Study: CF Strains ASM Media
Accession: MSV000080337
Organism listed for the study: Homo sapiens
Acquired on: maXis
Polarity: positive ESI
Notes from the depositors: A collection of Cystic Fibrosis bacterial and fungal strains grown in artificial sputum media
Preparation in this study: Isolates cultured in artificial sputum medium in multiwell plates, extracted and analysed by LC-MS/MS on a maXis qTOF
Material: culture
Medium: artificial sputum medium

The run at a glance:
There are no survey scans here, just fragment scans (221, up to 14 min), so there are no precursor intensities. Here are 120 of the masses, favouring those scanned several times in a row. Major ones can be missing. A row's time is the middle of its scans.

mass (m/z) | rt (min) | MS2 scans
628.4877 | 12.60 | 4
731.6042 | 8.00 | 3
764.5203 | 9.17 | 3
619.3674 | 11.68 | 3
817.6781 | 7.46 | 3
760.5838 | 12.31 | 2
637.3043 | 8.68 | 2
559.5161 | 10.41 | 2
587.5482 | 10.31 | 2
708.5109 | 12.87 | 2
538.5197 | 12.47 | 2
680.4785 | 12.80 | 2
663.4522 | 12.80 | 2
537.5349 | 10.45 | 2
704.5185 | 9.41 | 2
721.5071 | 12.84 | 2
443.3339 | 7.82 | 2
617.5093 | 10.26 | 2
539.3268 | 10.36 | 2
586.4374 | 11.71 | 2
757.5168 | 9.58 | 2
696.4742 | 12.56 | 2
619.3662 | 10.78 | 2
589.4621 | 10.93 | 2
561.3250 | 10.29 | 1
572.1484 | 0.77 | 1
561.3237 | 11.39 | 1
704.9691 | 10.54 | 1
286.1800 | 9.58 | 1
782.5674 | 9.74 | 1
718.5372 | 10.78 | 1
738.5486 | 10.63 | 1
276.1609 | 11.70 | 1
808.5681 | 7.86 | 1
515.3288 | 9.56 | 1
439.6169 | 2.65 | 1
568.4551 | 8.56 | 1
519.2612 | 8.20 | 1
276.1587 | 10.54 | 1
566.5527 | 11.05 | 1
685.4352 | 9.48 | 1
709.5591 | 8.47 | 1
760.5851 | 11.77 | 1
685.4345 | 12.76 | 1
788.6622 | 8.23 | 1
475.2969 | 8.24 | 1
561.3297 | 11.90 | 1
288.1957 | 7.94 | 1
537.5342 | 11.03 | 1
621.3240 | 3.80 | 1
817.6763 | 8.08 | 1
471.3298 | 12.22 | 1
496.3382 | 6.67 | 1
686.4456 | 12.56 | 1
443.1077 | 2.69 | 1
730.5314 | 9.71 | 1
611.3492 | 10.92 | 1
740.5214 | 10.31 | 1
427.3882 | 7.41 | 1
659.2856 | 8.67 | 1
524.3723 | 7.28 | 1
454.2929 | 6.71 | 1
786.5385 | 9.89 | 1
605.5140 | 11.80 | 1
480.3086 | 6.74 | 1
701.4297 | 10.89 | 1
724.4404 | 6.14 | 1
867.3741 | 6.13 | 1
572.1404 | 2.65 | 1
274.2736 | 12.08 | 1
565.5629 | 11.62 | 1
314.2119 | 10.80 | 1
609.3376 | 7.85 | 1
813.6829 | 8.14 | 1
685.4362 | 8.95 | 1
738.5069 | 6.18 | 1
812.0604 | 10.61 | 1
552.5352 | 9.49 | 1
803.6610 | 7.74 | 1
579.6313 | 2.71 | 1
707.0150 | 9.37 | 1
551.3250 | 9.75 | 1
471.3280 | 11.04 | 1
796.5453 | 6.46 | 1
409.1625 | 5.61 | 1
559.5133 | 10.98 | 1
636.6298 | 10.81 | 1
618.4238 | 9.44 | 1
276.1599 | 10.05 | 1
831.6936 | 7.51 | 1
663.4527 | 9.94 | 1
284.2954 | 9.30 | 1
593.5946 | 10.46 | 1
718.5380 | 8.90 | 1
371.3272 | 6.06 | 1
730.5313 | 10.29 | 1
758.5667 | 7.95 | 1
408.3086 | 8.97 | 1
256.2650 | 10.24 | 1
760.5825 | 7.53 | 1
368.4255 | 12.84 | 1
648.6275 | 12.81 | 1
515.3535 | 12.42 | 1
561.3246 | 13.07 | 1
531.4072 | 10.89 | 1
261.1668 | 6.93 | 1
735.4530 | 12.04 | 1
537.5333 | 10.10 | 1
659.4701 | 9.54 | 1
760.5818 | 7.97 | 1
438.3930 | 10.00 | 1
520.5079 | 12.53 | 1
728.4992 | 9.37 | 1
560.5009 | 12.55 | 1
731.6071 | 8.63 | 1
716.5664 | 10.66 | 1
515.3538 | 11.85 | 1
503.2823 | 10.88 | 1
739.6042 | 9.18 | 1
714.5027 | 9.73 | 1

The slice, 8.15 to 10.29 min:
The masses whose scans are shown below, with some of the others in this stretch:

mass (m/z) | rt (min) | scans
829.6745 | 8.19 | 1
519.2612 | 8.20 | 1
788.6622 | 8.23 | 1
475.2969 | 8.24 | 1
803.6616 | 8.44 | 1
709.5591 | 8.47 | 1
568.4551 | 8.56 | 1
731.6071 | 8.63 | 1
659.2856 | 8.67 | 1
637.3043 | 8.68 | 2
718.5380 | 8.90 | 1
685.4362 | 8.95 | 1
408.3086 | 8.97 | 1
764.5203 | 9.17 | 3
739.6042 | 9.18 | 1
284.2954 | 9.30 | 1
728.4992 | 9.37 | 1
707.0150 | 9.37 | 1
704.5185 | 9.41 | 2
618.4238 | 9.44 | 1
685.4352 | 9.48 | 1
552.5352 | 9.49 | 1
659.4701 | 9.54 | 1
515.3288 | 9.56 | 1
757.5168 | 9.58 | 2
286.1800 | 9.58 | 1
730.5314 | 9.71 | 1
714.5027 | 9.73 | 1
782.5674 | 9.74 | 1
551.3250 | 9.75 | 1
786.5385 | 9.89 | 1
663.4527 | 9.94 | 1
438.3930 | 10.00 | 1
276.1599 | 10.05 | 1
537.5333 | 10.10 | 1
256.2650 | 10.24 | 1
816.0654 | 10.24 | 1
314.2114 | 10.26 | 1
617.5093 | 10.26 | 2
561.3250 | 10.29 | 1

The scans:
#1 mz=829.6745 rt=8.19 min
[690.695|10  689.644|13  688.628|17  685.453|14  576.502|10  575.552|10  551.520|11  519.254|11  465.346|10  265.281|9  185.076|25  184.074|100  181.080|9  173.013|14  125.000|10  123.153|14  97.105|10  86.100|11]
Tentative composition C47H94N2O7P+. A better scan would help confirm this. Confidence 0.77.
Peaks: 576.502: C36H66NO4+; 465.346: C23H50N2O5P+; 125.000: C2H6O4P+

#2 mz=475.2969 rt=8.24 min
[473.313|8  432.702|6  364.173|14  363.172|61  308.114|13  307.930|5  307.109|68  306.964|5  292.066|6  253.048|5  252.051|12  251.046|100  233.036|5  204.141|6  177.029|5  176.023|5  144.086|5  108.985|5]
[M+H]+ of C28H43O4P; best candidate, uncertain: bis(2,4-ditert-butylphenyl) hydrogen phosphate, CC(C)(C)c1ccc(OP(=O)(O)Oc2ccc(C(C)(C)C)cc2C(C)(C)C)c(C(C)(C)C)c1. Confidence 0.66.
Peaks: 363.172: C20H28O4P+; 307.109: C16H20O4P+; 251.046: C12H12O4P+; 233.036: C12H10O3P+
Structure candidates for C28H43O4P [M+H]+, most likely first: bis(2,4-ditert-butylphenyl) hydrogen phosphate, CC(C)(C)c1ccc(OP(=O)(O)Oc2ccc(C(C)(C)C)cc2C(C)(C)C)c(C(C)(C)C)c1 0.66; something else 0.34

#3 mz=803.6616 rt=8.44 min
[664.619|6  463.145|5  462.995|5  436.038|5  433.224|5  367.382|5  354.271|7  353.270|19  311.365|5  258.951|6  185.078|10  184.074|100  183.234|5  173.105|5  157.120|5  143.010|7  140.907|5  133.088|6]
Tentative composition C45H92N2O7P+.
Peaks: 311.365: C22H47+

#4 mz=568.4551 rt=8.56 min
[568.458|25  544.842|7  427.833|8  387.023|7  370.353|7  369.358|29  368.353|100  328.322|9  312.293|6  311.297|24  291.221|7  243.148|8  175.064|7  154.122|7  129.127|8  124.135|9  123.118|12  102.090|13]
C33H62NO6+; most likely C33H61NO6 as [M+H]+. No structure assigned. A better scan would help confirm this. Confidence 0.80.
Peaks: 568.458: C33H62NO6+ precursor; 368.353: C23H46NO2+; 328.322: C20H42NO2+; 311.297: C20H39O2+; 154.122: C9H16NO+; 129.127: C8H17O+; 123.118: C9H15+; 102.090: C5H12NO+
Structure candidates for C33H61NO6 [M+H]+, most likely first: CCCCCCCCCCCCCCCCCC(=O)OCCN1C(C)(C)CC(OC(=O)CCC(=O)O)CC1(C)C (in silico) 0.16; something else 0.84

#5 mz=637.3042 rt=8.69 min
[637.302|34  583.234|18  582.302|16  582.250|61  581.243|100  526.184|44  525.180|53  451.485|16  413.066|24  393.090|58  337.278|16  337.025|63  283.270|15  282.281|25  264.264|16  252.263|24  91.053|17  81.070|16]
Neutral losses: C4H8 to 581.243. Low-mass fragments fit 81.070 C6H9+.

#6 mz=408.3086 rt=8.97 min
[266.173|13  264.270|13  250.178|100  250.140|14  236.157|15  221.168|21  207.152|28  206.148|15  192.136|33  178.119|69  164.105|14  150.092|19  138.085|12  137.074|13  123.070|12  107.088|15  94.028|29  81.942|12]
Tentative composition C24H42NO4+. A better scan would help confirm this.

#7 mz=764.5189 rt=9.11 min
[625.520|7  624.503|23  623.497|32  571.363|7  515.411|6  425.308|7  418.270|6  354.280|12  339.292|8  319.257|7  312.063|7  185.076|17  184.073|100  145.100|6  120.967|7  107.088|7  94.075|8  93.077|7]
Tentative composition C43H75NO8P+. Confidence 0.74.
Peaks: 625.520: C41H69O4+; 515.411: C33H55O4+; 418.270: C21H41NO5P+; 354.280: C24H36NO+; 184.073: C5H15NO4P+; 145.100: C11H13+

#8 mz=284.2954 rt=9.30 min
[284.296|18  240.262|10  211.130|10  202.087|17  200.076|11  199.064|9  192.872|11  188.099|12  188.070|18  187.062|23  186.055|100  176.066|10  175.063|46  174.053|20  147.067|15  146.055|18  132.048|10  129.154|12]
Tentative composition C18H38NO+. Some main peaks are unassigned, so the spectrum may be mixed.

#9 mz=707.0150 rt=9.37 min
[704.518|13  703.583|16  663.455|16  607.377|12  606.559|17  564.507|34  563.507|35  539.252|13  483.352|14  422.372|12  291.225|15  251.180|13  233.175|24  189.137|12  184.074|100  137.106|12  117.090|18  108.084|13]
Unknown.

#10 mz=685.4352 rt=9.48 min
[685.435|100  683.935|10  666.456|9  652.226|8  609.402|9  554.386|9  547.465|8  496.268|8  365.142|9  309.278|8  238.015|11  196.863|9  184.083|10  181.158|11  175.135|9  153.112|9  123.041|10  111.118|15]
Ion formula C42H63NaO4P+; adduct and structure open. This ion alone may not settle the call.

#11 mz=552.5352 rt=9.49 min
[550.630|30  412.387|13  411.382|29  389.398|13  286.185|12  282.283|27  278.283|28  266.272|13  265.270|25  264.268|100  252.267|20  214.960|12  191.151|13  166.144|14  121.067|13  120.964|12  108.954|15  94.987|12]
Probably Cer 35:1;O2, C35H69NO3, as [M+H]+. Some main peaks are unassigned, so the spectrum may be mixed.

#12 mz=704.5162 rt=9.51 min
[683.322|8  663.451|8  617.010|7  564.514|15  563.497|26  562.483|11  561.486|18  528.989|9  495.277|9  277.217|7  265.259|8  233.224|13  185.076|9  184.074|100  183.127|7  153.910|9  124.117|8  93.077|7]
Ion formula C38H75NO8P+; adduct and structure open. A better scan would help confirm this. Confidence 0.91.
Peaks: 564.514: C32H71NO4P+; 562.483: C35H64NO4+; 561.486: C36H65O4+; 277.217: C18H29O2+; 184.074: C5H15NO4P+

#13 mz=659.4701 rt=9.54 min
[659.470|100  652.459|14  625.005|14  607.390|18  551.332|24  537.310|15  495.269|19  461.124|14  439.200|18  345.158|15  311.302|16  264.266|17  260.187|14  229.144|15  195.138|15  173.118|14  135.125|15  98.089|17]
Tentative composition C34H68NaO10+. This ion alone may not settle the call. Some main peaks are unassigned, so the spectrum may be mixed.

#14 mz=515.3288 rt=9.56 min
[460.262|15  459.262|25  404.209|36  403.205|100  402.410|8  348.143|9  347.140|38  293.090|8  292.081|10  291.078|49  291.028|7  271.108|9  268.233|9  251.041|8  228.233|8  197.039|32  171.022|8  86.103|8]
C31H48O4P+; most likely C31H47O4P as [M+H]+. No structure assigned. Confidence 0.84.
Peaks: 459.262: C27H40O4P+; 403.205: C23H32O4P+; 347.140: C19H24O4P+; 291.078: C15H16O4P+; 271.108: C13H20O4P+
Structure candidates for C31H47O4P [M+H]+, most likely first: CC(=O)CP(=O)(Oc1ccc(C(C)(C)C)cc1C(C)(C)C)Oc1ccc(C(C)(C)C)cc1C(C)(C)C (in silico) 0.06; CC(C)(C)c1cc2c(c(C(C)(C)C)c1)OP(=O)(O)Oc1c(cc(C(C)(C)C)cc1C(C)(C)C)CCC2 0.06; something else 0.88

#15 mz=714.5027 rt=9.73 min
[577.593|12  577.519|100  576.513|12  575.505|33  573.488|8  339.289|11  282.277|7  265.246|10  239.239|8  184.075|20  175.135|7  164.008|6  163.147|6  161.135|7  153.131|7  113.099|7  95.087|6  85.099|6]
Tentative composition C39H73NO8P+. Confidence 0.57.
Peaks: 577.519: C37H69O4+; 575.505: C37H67O4+; 573.488: C37H65O4+; 339.289: C21H39O3+; 282.277: C18H36NO+; 95.087: C7H11+

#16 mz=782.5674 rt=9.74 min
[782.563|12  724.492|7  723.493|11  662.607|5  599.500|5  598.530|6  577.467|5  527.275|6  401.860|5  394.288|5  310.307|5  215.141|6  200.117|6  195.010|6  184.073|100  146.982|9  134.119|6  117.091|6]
Probably PC 36:4, C44H80NO8P, as [M+H]+. Confidence 0.74.
Peaks: 782.563: C44H81NO8P+ precursor; 724.492: C40H71NO8P+; 723.493: C41H72O8P+; 662.607: C42H80NO4+; 527.275: C27H44O8P+; 184.073: C5H15NO4P+; 117.091: C6H13O2+

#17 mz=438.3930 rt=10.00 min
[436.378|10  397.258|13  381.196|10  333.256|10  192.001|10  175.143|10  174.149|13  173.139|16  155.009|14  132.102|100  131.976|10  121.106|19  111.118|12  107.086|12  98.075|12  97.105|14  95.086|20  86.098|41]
A weak lead: FA 21:1 amide of leucine, C27H51NO3, [M+H]+. Confidence 0.57.
Peaks: 174.149: C9H20NO2+; 132.102: C6H14NO2+; 111.118: C8H15+; 107.086: C8H11+; 95.086: C7H11+; 86.098: C5H12N+

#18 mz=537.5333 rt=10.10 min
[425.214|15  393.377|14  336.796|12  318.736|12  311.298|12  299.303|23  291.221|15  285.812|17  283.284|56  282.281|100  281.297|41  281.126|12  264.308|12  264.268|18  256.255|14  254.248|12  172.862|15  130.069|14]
Tentative composition C34H69N2O2+. A better scan would help confirm this. Some main peaks are unassigned, so the spectrum may be mixed.

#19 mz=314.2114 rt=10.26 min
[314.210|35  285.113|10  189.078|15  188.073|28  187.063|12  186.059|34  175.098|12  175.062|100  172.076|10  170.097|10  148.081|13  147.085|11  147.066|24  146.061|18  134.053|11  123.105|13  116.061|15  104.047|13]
C20H28NO2+; most likely C20H27NO2 as [M+H]+. No structure assigned. Confidence 0.79.
Peaks: 314.210: C20H28NO2+ precursor; 172.076: C11H10NO+; 170.097: C12H12N+; 146.061: C9H8NO+

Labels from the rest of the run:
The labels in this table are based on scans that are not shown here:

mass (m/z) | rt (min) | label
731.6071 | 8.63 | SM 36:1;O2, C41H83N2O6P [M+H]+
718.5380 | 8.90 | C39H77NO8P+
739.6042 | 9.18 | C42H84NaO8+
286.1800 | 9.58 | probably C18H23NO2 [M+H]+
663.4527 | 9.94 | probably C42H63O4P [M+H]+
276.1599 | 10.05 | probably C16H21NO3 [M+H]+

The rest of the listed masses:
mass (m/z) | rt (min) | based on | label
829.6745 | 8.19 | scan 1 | tentatively C47H94N2O7P+
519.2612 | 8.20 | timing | probably [M+2Na-H]+ of the molecule that gives 475.2969 (C28H43O4P), usually a lab contaminant
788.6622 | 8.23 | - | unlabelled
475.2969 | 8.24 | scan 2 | tentatively bis(2,4-ditert-butylphenyl) hydrogen phosphate, C28H43O4P [M+H]+, usually a lab contaminant
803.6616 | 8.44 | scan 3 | tentatively C45H92N2O7P+
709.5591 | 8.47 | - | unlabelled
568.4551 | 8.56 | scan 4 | probably C33H61NO6 [M+H]+
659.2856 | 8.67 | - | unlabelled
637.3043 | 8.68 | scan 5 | unlabelled
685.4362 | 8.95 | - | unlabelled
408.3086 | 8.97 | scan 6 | tentatively C24H42NO4+
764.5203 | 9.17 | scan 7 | tentatively C43H75NO8P+
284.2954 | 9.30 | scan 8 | tentatively C18H38NO+ (the spectrum may be mixed)
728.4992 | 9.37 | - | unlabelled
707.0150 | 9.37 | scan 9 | unlabelled
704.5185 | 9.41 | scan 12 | probably C38H75NO8P+
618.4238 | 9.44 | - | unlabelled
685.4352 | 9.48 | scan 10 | probably C42H63NaO4P+
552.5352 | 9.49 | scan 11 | likely Cer 35:1;O2, C35H69NO3 [M+H]+ (the spectrum may be mixed)
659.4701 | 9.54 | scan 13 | tentatively C34H68NaO10+ (the spectrum may be mixed)
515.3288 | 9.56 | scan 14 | probably C31H47O4P [M+H]+
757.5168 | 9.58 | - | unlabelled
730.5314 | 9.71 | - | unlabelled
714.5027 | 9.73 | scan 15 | tentatively C39H73NO8P+
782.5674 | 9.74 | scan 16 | likely PC 36:4, C44H80NO8P [M+H]+
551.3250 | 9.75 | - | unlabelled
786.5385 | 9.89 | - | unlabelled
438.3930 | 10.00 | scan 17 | tentatively FA 21:1 amide of leucine, C27H51NO3 [M+H]+
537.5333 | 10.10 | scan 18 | tentatively C34H69N2O2+ (the spectrum may be mixed)
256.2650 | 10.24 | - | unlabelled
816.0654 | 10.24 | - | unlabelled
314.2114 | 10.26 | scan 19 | probably C20H27NO2 [M+H]+
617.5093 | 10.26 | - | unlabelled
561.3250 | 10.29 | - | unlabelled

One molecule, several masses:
- At 8.24 min, 2 masses probably come from one molecule, tentatively bis(2,4-ditert-butylphenyl) hydrogen phosphate (C28H43O4P), usually a lab contaminant: 475.2969 [M+H]+ and 519.2612 [M+2Na-H]+.